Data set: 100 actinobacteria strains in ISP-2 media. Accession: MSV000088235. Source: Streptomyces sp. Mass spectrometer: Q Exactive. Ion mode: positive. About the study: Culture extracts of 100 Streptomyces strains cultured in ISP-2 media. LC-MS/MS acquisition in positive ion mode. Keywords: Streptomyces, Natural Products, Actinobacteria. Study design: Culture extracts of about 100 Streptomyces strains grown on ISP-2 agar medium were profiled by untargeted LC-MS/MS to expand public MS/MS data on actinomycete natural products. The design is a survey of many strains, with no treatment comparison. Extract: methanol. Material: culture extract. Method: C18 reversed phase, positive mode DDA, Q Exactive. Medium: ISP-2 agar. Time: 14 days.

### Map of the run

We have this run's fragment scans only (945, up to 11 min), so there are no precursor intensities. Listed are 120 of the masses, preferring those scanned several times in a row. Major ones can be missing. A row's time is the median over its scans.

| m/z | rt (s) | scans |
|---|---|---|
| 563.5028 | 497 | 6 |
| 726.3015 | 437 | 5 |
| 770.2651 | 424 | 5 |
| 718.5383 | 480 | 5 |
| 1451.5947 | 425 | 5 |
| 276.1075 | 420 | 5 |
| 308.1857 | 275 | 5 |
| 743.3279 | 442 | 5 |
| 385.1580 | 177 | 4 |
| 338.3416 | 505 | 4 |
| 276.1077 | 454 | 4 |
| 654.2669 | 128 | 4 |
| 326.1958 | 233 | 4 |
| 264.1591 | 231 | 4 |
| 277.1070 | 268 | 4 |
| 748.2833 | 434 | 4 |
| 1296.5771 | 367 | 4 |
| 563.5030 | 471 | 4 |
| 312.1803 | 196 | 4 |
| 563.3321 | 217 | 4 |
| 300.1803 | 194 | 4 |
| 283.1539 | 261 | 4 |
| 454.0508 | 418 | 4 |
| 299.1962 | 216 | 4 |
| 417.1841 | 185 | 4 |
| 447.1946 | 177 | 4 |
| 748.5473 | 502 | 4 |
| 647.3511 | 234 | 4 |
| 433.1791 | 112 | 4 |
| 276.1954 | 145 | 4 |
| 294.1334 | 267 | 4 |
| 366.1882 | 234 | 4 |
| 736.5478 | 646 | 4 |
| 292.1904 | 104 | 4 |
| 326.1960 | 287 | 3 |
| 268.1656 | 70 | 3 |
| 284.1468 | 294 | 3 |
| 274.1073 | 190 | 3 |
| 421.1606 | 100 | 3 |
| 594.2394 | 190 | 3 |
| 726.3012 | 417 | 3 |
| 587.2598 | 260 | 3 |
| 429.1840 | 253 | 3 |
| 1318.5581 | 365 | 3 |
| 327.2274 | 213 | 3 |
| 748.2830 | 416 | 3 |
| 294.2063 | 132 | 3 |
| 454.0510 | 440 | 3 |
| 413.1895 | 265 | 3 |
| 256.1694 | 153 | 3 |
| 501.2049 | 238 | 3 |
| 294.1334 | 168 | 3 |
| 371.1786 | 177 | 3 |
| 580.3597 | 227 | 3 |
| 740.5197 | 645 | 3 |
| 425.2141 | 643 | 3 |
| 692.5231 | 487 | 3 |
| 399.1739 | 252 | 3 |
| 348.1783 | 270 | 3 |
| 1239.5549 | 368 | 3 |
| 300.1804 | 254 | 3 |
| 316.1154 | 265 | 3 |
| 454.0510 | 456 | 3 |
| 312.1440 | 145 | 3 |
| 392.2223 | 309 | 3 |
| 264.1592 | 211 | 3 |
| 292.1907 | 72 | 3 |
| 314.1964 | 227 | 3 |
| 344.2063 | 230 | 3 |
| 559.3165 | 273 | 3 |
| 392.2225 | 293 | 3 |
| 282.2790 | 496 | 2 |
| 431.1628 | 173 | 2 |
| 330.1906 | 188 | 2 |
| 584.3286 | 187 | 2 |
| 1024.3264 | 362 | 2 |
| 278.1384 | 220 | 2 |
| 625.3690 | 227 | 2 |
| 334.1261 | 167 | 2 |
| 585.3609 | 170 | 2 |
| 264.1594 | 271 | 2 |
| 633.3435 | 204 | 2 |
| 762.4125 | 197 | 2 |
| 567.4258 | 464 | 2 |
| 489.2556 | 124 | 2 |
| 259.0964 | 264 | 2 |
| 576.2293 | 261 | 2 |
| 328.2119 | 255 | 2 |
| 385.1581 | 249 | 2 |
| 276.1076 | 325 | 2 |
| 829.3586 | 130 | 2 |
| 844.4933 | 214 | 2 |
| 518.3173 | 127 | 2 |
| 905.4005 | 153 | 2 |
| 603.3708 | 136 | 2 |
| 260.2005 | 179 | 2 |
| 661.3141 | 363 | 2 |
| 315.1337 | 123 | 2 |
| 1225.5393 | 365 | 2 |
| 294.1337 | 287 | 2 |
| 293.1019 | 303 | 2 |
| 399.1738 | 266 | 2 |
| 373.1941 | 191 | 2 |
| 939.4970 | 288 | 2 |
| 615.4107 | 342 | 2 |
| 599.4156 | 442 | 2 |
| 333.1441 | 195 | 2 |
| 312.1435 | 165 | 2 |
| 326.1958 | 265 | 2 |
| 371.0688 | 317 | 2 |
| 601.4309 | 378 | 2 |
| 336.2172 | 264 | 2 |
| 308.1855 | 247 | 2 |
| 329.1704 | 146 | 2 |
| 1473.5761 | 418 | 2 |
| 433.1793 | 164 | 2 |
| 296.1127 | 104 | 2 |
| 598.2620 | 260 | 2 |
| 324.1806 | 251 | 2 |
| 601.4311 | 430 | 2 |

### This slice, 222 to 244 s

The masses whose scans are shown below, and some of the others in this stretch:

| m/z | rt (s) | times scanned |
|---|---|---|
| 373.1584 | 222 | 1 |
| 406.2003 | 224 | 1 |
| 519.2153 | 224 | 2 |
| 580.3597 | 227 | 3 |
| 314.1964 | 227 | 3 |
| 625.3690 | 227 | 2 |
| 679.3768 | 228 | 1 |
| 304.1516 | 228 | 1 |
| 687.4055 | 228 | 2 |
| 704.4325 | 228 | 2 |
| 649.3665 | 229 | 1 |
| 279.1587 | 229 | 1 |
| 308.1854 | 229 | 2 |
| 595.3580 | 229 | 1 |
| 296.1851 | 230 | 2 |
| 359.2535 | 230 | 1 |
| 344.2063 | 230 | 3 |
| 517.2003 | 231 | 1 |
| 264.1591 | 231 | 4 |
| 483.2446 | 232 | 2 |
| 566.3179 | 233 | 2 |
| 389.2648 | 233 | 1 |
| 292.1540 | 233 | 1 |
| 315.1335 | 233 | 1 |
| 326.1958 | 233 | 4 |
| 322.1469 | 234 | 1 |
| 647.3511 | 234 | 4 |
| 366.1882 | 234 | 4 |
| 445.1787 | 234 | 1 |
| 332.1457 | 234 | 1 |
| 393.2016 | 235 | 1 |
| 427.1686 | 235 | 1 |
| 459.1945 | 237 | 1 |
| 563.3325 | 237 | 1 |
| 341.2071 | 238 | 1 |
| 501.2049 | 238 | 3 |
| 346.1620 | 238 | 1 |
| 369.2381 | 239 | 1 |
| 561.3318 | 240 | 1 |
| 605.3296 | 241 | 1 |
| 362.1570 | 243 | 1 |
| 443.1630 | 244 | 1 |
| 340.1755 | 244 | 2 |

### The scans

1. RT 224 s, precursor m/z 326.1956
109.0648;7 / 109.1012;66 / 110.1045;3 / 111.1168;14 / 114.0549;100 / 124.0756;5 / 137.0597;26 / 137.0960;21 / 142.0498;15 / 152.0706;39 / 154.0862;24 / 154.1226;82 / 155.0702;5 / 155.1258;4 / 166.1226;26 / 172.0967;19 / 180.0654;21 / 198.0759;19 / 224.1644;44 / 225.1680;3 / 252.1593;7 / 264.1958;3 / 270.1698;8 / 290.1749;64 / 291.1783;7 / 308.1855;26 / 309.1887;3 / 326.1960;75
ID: Ion formula C17H28NO5+; adduct and structure open. (p = 1.00).
Annotated peaks: m/z 109.0648 C7H9O+; m/z 109.1012 C8H13+; m/z 111.1168 C8H15+; m/z 114.0549 C5H8NO2+; m/z 124.0756 C7H10NO+; m/z 137.0597 C8H9O2+ loss of C9H19NO3; m/z 137.0960 C9H13O+ loss of C8H15NO4; m/z 142.0498 C6H8NO3+ loss of C11H20O2; m/z 152.0706 C8H10NO2+ loss of C9H18O3; m/z 154.0862 C8H12NO2+ loss of C9H16O3; m/z 154.1226 C9H16NO+ loss of C8H12O4; m/z 155.0702 C8H11O3+ loss of C9H17NO2; m/z 166.1226 C10H16NO+ loss of C7H12O4; m/z 172.0967 C8H14NO3+ loss of C9H14O2; m/z 180.0654 C9H10NO3+ loss of C8H18O2; m/z 198.0759 C9H12NO4+ loss of C8H16O; m/z 224.1644 C13H22NO2+ loss of C4H6O3; m/z 252.1593 C14H22NO3+ loss of C3H6O2; m/z 270.1698 C14H24NO4+ loss of C3H4O; m/z 290.1749 C17H24NO3+ loss of 2 H2O; m/z 308.1855 C17H26NO4+ loss of H2O; m/z 326.1960 C17H28NO5+ (precursor)

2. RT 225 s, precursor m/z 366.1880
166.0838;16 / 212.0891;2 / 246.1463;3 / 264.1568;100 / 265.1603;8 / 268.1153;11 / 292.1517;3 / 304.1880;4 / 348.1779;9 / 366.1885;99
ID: C17H29NO6, seen as [M+Na]+. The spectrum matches 3-hydroxy-6-[[(E)-3-hydroxy-2,4-dimethylhept-4-enoyl]amino]-2,4-dimethyl-5-oxohexanoic acid, CCC=C(C)C(O)C(C)C(=O)NCC(=O)C(C)C(O)C(C)C(=O)O (MSI level 2).
Annotated peaks: m/z 166.0838 C7H13NNaO2+; m/z 212.0891 C8H15NNaO4+ loss of C9H14O2; m/z 246.1463 C13H21NNaO2+ loss of C4H8O4; m/z 264.1568 C13H23NNaO3+ loss of C4H6O3; m/z 268.1153 C11H19NNaO5+ loss of C6H10O; m/z 292.1517 C14H23NNaO4+ loss of C3H6O2; m/z 348.1779 C17H27NNaO5+ loss of H2O; m/z 366.1885 C17H29NNaO6+ (precursor)

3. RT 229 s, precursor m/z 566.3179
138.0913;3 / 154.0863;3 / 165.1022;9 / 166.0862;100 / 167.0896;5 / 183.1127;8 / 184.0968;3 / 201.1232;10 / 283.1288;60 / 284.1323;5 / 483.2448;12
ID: Ion C27H44N5O8+, likely [M+NH4]+ of C27H40N4O8; structure open. This scan alone may not settle the call. (p = 0.91).
Annotated peaks: m/z 165.1022 C9H13N2O+; m/z 166.0862 C9H12NO2+; m/z 183.1127 C9H15N2O2+; m/z 201.1232 C9H17N2O3+; m/z 283.1288 C13H19N2O5+; m/z 483.2448 C22H35N4O8+ loss of C5H9N

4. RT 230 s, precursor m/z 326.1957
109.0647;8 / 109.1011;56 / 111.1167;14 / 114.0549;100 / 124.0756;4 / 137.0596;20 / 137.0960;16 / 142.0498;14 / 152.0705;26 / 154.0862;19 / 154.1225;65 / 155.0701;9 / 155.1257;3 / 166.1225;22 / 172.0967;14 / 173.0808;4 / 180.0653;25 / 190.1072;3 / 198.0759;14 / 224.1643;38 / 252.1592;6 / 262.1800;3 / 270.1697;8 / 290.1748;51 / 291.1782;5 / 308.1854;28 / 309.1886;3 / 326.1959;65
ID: Ion formula C17H28NO5+; adduct and structure open. (p = 1.00).
Annotated peaks: m/z 109.0647 C7H9O+; m/z 109.1011 C8H13+; m/z 111.1167 C8H15+; m/z 114.0549 C5H8NO2+; m/z 137.0596 C8H9O2+ loss of C9H19NO3; m/z 137.0960 C9H13O+ loss of C8H15NO4; m/z 142.0498 C6H8NO3+ loss of C11H20O2; m/z 152.0705 C8H10NO2+ loss of C9H18O3; m/z 154.0862 C8H12NO2+ loss of C9H16O3; m/z 154.1225 C9H16NO+ loss of C8H12O4; m/z 155.0701 C8H11O3+ loss of C9H17NO2; m/z 166.1225 C10H16NO+ loss of C7H12O4; m/z 172.0967 C8H14NO3+ loss of C9H14O2; m/z 180.0653 C9H10NO3+ loss of C8H18O2; m/z 198.0759 C9H12NO4+ loss of C8H16O; m/z 224.1643 C13H22NO2+ loss of C4H6O3; m/z 252.1592 C14H22NO3+ loss of C3H6O2; m/z 270.1697 C14H24NO4+ loss of C3H4O; m/z 290.1748 C17H24NO3+ loss of 2 H2O; m/z 308.1854 C17H26NO4+ loss of H2O; m/z 326.1959 C17H28NO5+ (precursor)

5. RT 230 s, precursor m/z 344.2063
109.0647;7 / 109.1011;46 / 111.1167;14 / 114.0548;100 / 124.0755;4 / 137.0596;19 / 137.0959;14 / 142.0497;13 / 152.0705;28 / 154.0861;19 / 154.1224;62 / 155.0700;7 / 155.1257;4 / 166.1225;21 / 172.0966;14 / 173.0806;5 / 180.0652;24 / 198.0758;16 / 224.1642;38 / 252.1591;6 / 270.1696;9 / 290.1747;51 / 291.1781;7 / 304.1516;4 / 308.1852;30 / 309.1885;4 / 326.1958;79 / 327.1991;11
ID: Elutes with scan 2, and together they fit one molecule, C17H29NO6, as [M+Na]+ there and [M+H]+ here. C17H29NO6, [M+H]+: 3-hydroxy-6-[[(E)-3-hydroxy-2,4-dimethylhept-4-enoyl]amino]-2,4-dimethyl-5-oxohexanoic acid or an isomer (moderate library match). CCC=C(C)C(O)C(C)C(=O)NCC(=O)C(C)C(O)C(C)C(=O)O. Belongs to Organic acids and derivatives > Hydroxy acids and derivatives.
Annotated peaks: m/z 109.0647 C7H9O+; m/z 109.1011 C8H13+; m/z 111.1167 C8H15+; m/z 114.0548 C5H8NO2+; m/z 124.0755 C7H10NO+; m/z 137.0596 C8H9O2+; m/z 137.0959 C9H13O+; m/z 142.0497 C6H8NO3+; m/z 152.0705 C8H10NO2+ loss of C9H20O4; m/z 154.0861 C8H12NO2+ loss of C9H18O4; m/z 154.1224 C9H16NO+ loss of C8H14O5; m/z 155.0700 C8H11O3+ loss of C9H19NO3; m/z 166.1225 C10H16NO+ loss of C7H14O5; m/z 172.0966 C8H14NO3+ loss of C9H16O3; m/z 173.0806 C8H13O4+ loss of C9H17NO2; m/z 180.0652 C9H10NO3+; m/z 198.0758 C9H12NO4+ loss of C8H18O2; m/z 224.1642 C13H22NO2+ loss of C4H8O4; m/z 270.1696 C14H24NO4+ loss of C3H6O2; m/z 290.1747 C17H24NO3+ loss of 3 H2O; m/z 308.1852 C17H26NO4+ loss of 2 H2O; m/z 326.1958 C17H28NO5+ loss of H2O

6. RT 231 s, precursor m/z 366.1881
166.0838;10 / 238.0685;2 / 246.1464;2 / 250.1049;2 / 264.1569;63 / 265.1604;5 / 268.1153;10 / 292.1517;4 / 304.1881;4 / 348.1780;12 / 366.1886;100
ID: C17H29NO6, seen as [M+Na]+. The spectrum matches 3-hydroxy-6-[[(E)-3-hydroxy-2,4-dimethylhept-4-enoyl]amino]-2,4-dimethyl-5-oxohexanoic acid, CCC=C(C)C(O)C(C)C(=O)NCC(=O)C(C)C(O)C(C)C(=O)O (MSI level 2).
Annotated peaks: m/z 166.0838 C7H13NNaO2+; m/z 238.0685 C9H13NNaO5+ loss of C8H16O; m/z 246.1464 C13H21NNaO2+ loss of C4H8O4; m/z 250.1049 C11H17NNaO4+ loss of C6H12O2; m/z 264.1569 C13H23NNaO3+ loss of C4H6O3; m/z 268.1153 C11H19NNaO5+ loss of C6H10O; m/z 292.1517 C14H23NNaO4+ loss of C3H6O2; m/z 348.1780 C17H27NNaO5+ loss of H2O; m/z 366.1886 C17H29NNaO6+ (precursor)

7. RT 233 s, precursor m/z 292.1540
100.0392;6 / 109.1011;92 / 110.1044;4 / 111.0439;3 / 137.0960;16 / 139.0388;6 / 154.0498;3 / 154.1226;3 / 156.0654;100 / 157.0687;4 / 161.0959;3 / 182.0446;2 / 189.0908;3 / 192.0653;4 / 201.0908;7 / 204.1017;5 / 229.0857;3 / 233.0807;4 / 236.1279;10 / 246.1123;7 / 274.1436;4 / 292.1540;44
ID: Ion formula C16H22NO4+; adduct and structure open. (p = 1.00).
Annotated peaks: m/z 100.0392 C4H6NO2+ loss of C12H16O2; m/z 109.1011 C8H13+ loss of C8H9NO4; m/z 137.0960 C9H13O+ loss of C7H9NO3; m/z 139.0388 C7H7O3+ loss of C9H15NO; m/z 156.0654 C7H10NO3+ loss of C9H12O; m/z 192.0653 C10H10NO3+ loss of C6H12O; m/z 201.0908 C13H13O2+ loss of C3H9NO2; m/z 204.1017 C12H14NO2+ loss of C4H8O2; m/z 236.1279 C13H18NO3+ loss of C3H4O; m/z 246.1123 C14H16NO3+ loss of C2H6O; m/z 274.1436 C16H20NO3+ loss of H2O; m/z 292.1540 C16H22NO4+ (precursor)

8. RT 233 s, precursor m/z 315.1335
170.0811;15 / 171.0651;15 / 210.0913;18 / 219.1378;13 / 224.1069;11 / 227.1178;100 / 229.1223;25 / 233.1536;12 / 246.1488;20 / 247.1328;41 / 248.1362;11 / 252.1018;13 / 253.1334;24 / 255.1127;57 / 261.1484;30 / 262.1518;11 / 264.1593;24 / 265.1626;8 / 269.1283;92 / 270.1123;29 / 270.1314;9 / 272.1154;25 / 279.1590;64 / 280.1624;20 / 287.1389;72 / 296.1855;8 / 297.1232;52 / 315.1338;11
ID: Ion C17H19N2O4+, likely [M+H]+ of C17H18N2O4; structure open. (p = 0.92).
Annotated peaks: m/z 170.0811 C8H12NO3+ loss of C9H7NO; m/z 171.0651 C8H11O4+ loss of C9H8N2; m/z 210.0913 C14H12NO+ loss of C3H7NO3; m/z 219.1378 C14H19O2+ loss of C3N2O2; m/z 224.1069 C15H14NO+ loss of C2H5NO3; m/z 227.1178 C14H15N2O+ loss of C3H4O3; m/z 247.1328 C15H19O3+ loss of C2N2O; m/z 252.1018 C16H14NO2+ loss of CH5NO2; m/z 253.1334 C16H17N2O+ loss of CH2O3; m/z 255.1127 C15H15N2O2+ loss of C2H4O2; m/z 269.1283 C16H17N2O2+ loss of CH2O2; m/z 270.1123 C16H16NO3+ loss of CH3NO; m/z 272.1154 C15H16N2O3+•; m/z 287.1389 C16H19N2O3+ loss of CO; m/z 297.1232 C17H17N2O3+ loss of H2O; m/z 315.1338 C17H19N2O4+ (precursor)
Ranked candidates for C17H18N2O4 [M+H]+: C=CC1=C(C)C(=O)NC1=Cc1[nH]c(C=O)c(CCC(=O)O)c1C: 19%; C=CC1=C(C)C(=Cc2[nH]c(C=O)c(CCC(=O)O)c2C)NC1=O: 14%; CC(=O)N1C(=O)C2(c3ccccc31)C(C(=O)O)CC1CCCN12: 4%; not listed: 63%

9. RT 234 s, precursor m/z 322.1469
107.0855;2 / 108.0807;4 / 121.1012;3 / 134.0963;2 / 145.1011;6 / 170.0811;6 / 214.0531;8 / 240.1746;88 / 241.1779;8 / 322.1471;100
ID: Ion formula probably C17H24NO3S+. (p = 0.64).
Annotated peaks: m/z 108.0807 C7H10N+; m/z 145.1011 C11H13+ loss of C6H11NO3S; m/z 170.0811 C8H12NO3+ loss of C9H12S; m/z 214.0531 C9H12NO3S+ loss of C8H12; m/z 240.1746 C17H22N+ loss of H2O3S; m/z 322.1471 C17H24NO3S+ (precursor)
Ranked candidates for C17H23NO3S [M+H]+: Cc1cccc(NS(=O)(=O)CC23CCC(CC2=O)C3(C)C)c1: 14%; Cc1ccc(NS(=O)(=O)CC23CCC(CC2=O)C3(C)C)cc1: 7%; CCC(N1C=CC(CCCc2ccccc2)=CC1)S(=O)(=O)O: 6%; not listed: 73%

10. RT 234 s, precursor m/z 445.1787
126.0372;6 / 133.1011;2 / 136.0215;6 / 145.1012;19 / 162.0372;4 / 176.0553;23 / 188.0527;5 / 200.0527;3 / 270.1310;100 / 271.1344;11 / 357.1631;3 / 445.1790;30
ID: Low-mass fragments fit 145.1012 C11H13+. Formula candidates: C23H29N2O5S+ 0.33. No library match.

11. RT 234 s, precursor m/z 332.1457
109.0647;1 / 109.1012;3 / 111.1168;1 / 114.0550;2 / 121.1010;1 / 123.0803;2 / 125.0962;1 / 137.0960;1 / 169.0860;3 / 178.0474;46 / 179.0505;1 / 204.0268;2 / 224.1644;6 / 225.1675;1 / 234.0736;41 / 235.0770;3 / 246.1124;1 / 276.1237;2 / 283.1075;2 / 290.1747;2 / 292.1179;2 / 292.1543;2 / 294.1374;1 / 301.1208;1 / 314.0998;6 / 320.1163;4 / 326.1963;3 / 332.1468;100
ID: Low-mass fragments fit 109.1012 C8H13+. Formula candidates: C13H22N3O7+ 0.10. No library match.

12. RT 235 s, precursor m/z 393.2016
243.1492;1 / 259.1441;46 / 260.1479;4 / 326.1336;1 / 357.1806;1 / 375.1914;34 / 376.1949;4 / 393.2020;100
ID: Ion C20H29N2O6+, likely [M+H]+ of C20H28N2O6; structure open. (p = 0.97).
Annotated peaks: m/z 259.1441 C15H19N2O2+ loss of C5H10O4; m/z 375.1914 C20H27N2O5+ loss of H2O; m/z 393.2020 C20H29N2O6+ (precursor)
Ranked candidates for C20H28N2O6 [M+H]+: Hunanamycin A, Cc1cc2c3c(c1C)C(C)(C)CCn3c(=O)c(=O)n2CC(O)C(O)C(O)CO: 49%; Cc1cc2nc(OCC(O)C(O)C(O)CO)c(=O)n3c2c(c1C)C(C)(C)CC3: 17%; not listed: 34%

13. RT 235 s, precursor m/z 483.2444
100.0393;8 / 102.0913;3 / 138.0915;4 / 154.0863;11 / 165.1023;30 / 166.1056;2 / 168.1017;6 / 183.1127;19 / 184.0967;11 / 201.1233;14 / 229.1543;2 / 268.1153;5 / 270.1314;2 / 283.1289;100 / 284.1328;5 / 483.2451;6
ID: Ion formula probably C22H35N4O8+. (p = 0.57).
Annotated peaks: m/z 100.0393 C4H6NO2+; m/z 138.0915 C8H12NO+; m/z 154.0863 C8H12NO2+; m/z 165.1023 C9H13N2O+; m/z 168.1017 C9H14NO2+; m/z 183.1127 C9H15N2O2+; m/z 184.0967 C9H14NO3+; m/z 201.1233 C9H17N2O3+; m/z 283.1289 C13H19N2O5+; m/z 483.2451 C22H35N4O8+ (precursor)

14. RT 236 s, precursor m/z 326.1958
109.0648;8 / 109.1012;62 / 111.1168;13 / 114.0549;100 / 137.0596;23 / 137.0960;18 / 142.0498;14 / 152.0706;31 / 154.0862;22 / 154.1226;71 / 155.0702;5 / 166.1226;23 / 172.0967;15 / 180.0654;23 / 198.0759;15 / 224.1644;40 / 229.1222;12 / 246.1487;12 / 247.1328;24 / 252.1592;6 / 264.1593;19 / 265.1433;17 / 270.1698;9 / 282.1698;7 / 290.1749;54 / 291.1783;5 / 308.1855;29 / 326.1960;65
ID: Ion formula C17H28NO5+; adduct and structure open. (p = 1.00).
Annotated peaks: m/z 109.0648 C7H9O+; m/z 109.1012 C8H13+; m/z 111.1168 C8H15+; m/z 114.0549 C5H8NO2+; m/z 137.0596 C8H9O2+ loss of C9H19NO3; m/z 137.0960 C9H13O+ loss of C8H15NO4; m/z 142.0498 C6H8NO3+ loss of C11H20O2; m/z 152.0706 C8H10NO2+ loss of C9H18O3; m/z 154.0862 C8H12NO2+ loss of C9H16O3; m/z 154.1226 C9H16NO+ loss of C8H12O4; m/z 155.0702 C8H11O3+ loss of C9H17NO2; m/z 166.1226 C10H16NO+ loss of C7H12O4; m/z 172.0967 C8H14NO3+ loss of C9H14O2; m/z 180.0654 C9H10NO3+ loss of C8H18O2; m/z 198.0759 C9H12NO4+ loss of C8H16O; m/z 224.1644 C13H22NO2+ loss of C4H6O3; m/z 229.1222 C15H17O2+; m/z 246.1487 C15H20NO2+; m/z 247.1328 C15H19O3+; m/z 252.1592 C14H22NO3+ loss of C3H6O2; m/z 264.1593 C15H22NO3+ loss of C2H6O2; m/z 265.1433 C15H21O4+ loss of C2H7NO; m/z 270.1698 C14H24NO4+ loss of C3H4O; m/z 282.1698 C15H24NO4+ loss of C2H4O; m/z 290.1749 C17H24NO3+ loss of 2 H2O; m/z 308.1855 C17H26NO4+ loss of H2O; m/z 326.1960 C17H28NO5+ (precursor)

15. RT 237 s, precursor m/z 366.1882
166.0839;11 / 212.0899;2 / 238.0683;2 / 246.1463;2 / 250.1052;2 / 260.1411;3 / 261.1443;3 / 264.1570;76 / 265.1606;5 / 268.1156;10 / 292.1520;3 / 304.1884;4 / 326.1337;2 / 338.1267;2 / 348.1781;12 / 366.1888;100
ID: 3-hydroxy-6-[[(E)-3-hydroxy-2,4-dimethylhept-4-enoyl]amino]-2,4-dimethyl-5-oxohexanoic acid, C17H29NO6, [M+Na]+, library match (level 2). SMILES CCC=C(C)C(O)C(C)C(=O)NCC(=O)C(C)C(O)C(C)C(=O)O. Class: Organic acids and derivatives / Hydroxy acids and derivatives.
Annotated peaks: m/z 166.0839 C7H13NNaO2+; m/z 212.0899 C8H15NNaO4+ loss of C9H14O2; m/z 238.0683 C9H13NNaO5+ loss of C8H16O; m/z 246.1463 C13H21NNaO2+ loss of C4H8O4; m/z 250.1052 C11H17NNaO4+ loss of C6H12O2; m/z 264.1570 C13H23NNaO3+ loss of C4H6O3; m/z 268.1156 C11H19NNaO5+ loss of C6H10O; m/z 292.1520 C14H23NNaO4+ loss of C3H6O2; m/z 348.1781 C17H27NNaO5+ loss of H2O; m/z 366.1888 C17H29NNaO6+ (precursor)

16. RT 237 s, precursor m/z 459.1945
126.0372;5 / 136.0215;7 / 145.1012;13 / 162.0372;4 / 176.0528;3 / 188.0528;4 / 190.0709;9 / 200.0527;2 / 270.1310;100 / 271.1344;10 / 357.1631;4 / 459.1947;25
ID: Formula candidates: C24H31N2O5S+ 0.55. Top candidate: [M+H]+ of C24H30N2O5S. If C24H31N2O5S+: fragment formulas: 270.1310 C17H20NS+, 190.0709 C7H12NO5+, 188.0528 C11H10NS+, 145.1012 C11H13+, 136.0215 C7H6NS+, 126.0372 C6H8NS+. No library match.

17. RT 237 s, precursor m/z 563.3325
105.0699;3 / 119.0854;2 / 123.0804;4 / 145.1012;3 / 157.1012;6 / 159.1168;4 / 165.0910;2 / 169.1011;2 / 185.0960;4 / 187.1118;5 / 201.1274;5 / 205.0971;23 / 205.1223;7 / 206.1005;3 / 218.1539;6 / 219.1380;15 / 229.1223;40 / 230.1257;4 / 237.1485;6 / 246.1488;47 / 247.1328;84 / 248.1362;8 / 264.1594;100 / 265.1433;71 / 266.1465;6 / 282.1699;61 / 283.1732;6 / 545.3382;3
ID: Ion formula C30H47N2O8+; adduct and structure open. (p = 0.91).
Annotated peaks: m/z 123.0804 C8H11O+; m/z 157.1012 C12H13+; m/z 185.0960 C13H13O+; m/z 187.1118 C13H15O+; m/z 201.1274 C14H17O+; m/z 205.0971 C11H13N2O2+; m/z 205.1223 C13H17O2+; m/z 218.1539 C14H20NO+; m/z 219.1380 C14H19O2+; m/z 229.1223 C15H17O2+; m/z 237.1485 C14H21O3+; m/z 246.1488 C15H20NO2+; m/z 247.1328 C15H19O3+; m/z 264.1594 C15H22NO3+; m/z 265.1433 C15H21O4+; m/z 282.1699 C15H24NO4+

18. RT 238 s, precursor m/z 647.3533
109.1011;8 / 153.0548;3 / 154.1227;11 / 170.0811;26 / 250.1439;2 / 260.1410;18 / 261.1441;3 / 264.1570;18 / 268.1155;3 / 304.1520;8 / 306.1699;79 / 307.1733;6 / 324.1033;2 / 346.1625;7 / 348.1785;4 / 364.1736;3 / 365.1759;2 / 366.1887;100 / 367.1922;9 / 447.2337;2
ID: Low-mass fragments fit 154.1227 C9H16NO+, 109.1011 C8H13+. Formula candidates: C34H51N2O10+ 0.08. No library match.

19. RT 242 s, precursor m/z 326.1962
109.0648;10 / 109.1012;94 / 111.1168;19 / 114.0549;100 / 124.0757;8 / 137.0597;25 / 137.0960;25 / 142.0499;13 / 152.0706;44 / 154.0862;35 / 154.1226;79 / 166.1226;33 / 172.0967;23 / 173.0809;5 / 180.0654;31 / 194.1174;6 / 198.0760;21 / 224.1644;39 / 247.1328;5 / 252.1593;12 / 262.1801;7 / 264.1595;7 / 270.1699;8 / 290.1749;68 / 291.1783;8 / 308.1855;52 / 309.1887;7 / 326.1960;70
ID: Tentatively CCC=C(C)C(O)C(C)C(=O)NCC(=O)C(C)C(O)C(C)C(=O)O or a related isomer (C17H29NO6, [M+H-H2O]+). (p = 0.68).
Annotated peaks: m/z 109.0648 C7H9O+; m/z 109.1012 C8H13+; m/z 111.1168 C8H15+; m/z 114.0549 C5H8NO2+; m/z 124.0757 C7H10NO+; m/z 137.0597 C8H9O2+ loss of C9H19NO3; m/z 137.0960 C9H13O+ loss of C8H15NO4; m/z 142.0499 C6H8NO3+ loss of C11H20O2; m/z 152.0706 C8H10NO2+ loss of C9H18O3; m/z 154.0862 C8H12NO2+ loss of C9H16O3; m/z 154.1226 C9H16NO+ loss of C8H12O4; m/z 166.1226 C10H16NO+ loss of C7H12O4; m/z 172.0967 C8H14NO3+ loss of C9H14O2; m/z 173.0809 C8H13O4+ loss of C9H15NO; m/z 180.0654 C9H10NO3+ loss of C8H18O2; m/z 194.1174 C11H16NO2+ loss of C6H12O3; m/z 198.0760 C9H12NO4+ loss of C8H16O; m/z 224.1644 C13H22NO2+ loss of C4H6O3; m/z 247.1328 C15H19O3+; m/z 252.1593 C14H22NO3+ loss of C3H6O2; m/z 262.1801 C16H24NO2+ loss of CH2O2 + H2O; m/z 264.1595 C15H22NO3+ loss of C2H6O2; m/z 270.1699 C14H24NO4+ loss of C3H4O; m/z 290.1749 C17H24NO3+ loss of 2 H2O; m/z 308.1855 C17H26NO4+ loss of H2O; m/z 326.1960 C17H28NO5+ (precursor)
Ranked candidates: CCC=C(C)C(O)C(C)C(=O)NCC(=O)C(C)C(O)C(C)C(=O)O as [M+H-H2O]+: 31%; CCC(O)C(C)=CC(C)C(=O)NCC(=O)C(C)C(O)C(C)C(=O)O as [M+H-H2O]+: 10%; CC=CC(C)=CC(C)C(=O)NCC(=O)C(C)C(O)C(C)C(=O)O as [M+H]+ (in silico): 5%; Alpiniamide C, CCC=C(C)C(O)C(C)C(=O)NCC(=O)C(C)=CC(C)C(=O)O as [M+H]+: 3%; not listed: 51%

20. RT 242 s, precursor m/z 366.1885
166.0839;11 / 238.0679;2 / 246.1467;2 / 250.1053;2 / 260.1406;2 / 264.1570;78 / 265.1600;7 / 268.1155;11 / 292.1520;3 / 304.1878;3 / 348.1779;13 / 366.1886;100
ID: Putatively 3-hydroxy-6-[[(E)-3-hydroxy-2,4-dimethylhept-4-enoyl]amino]-2,4-dimethyl-5-oxohexanoic acid (C17H29NO6, [M+Na]+): CCC=C(C)C(O)C(C)C(=O)NCC(=O)C(C)C(O)C(C)C(=O)O. Compound class: Organic acids and derivatives > Hydroxy acids and derivatives.
Annotated peaks: m/z 166.0839 C7H13NNaO2+; m/z 238.0679 C9H13NNaO5+ loss of C8H16O; m/z 246.1467 C13H21NNaO2+ loss of C4H8O4; m/z 250.1053 C11H17NNaO4+ loss of C6H12O2; m/z 264.1570 C13H23NNaO3+ loss of C4H6O3; m/z 268.1155 C11H19NNaO5+ loss of C6H10O; m/z 292.1520 C14H23NNaO4+ loss of C3H6O2; m/z 348.1779 C17H27NNaO5+ loss of H2O; m/z 366.1886 C17H29NNaO6+ (precursor)

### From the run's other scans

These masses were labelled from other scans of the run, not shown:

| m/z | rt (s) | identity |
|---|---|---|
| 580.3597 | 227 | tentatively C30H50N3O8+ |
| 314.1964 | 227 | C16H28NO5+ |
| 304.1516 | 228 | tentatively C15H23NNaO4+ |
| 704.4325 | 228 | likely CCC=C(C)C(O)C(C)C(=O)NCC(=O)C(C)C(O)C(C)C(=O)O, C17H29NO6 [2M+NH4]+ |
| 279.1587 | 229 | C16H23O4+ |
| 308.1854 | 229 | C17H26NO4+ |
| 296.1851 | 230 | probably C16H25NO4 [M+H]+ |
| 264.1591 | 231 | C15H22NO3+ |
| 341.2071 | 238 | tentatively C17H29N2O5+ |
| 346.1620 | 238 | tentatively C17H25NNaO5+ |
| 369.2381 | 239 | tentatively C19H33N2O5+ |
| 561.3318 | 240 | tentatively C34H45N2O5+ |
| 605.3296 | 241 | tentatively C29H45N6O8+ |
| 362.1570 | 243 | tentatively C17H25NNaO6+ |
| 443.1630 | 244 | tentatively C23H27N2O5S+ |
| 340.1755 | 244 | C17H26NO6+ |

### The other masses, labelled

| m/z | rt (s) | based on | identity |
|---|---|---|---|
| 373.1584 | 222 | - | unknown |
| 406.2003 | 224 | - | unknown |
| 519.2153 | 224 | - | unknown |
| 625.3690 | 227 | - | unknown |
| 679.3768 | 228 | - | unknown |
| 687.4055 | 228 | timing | probably [2M+H]+ of the molecule that gives 704.4325 (C17H29NO6) |
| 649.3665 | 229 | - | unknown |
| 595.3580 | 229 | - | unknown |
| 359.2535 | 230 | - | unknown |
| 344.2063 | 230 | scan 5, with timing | probably [M+H]+ of the molecule that gives 366.1882 (C17H29NO6) |
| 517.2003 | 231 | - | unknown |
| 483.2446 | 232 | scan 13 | tentatively C22H35N4O8+ |
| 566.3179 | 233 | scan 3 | probably C27H40N4O8 [M+NH4]+ |
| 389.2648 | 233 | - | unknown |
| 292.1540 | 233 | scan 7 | C16H22NO4+ |
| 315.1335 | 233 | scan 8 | probably C17H18N2O4 [M+H]+ |
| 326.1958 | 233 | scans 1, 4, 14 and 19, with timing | probably [M+H-H2O]+ of the molecule that gives 704.4325 (C17H29NO6) |
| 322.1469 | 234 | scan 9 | tentatively C17H24NO3S+ |
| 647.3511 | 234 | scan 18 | unknown |
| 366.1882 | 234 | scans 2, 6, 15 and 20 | putatively 3-hydroxy-6-[[(E)-3-hydroxy-2,4-dimethylhept-4-enoyl]amino]-2,4-dimethyl-5-oxohexanoic acid, C17H29NO6 [M+Na]+ |
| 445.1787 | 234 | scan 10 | unknown |
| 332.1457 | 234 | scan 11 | unknown |
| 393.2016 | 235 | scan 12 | probably C20H28N2O6 [M+H]+ |
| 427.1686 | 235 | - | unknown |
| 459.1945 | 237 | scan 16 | unknown |
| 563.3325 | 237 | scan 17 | C30H47N2O8+ |
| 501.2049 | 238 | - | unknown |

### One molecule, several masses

- At 228 s, 3 masses probably come from one molecule, likely CCC=C(C)C(O)C(C)C(=O)NCC(=O)C(C)C(O)C(C)C(=O)O (C17H29NO6): 704.4325 [2M+NH4]+, 326.1958 [M+H-H2O]+ and 687.4055 [2M+H]+.
- At 234 s, 2 masses probably come from one molecule, putatively 3-hydroxy-6-[[(E)-3-hydroxy-2,4-dimethylhept-4-enoyl]amino]-2,4-dimethyl-5-oxohexanoic acid (C17H29NO6): 366.1882 [M+Na]+ and 344.2063 [M+H]+.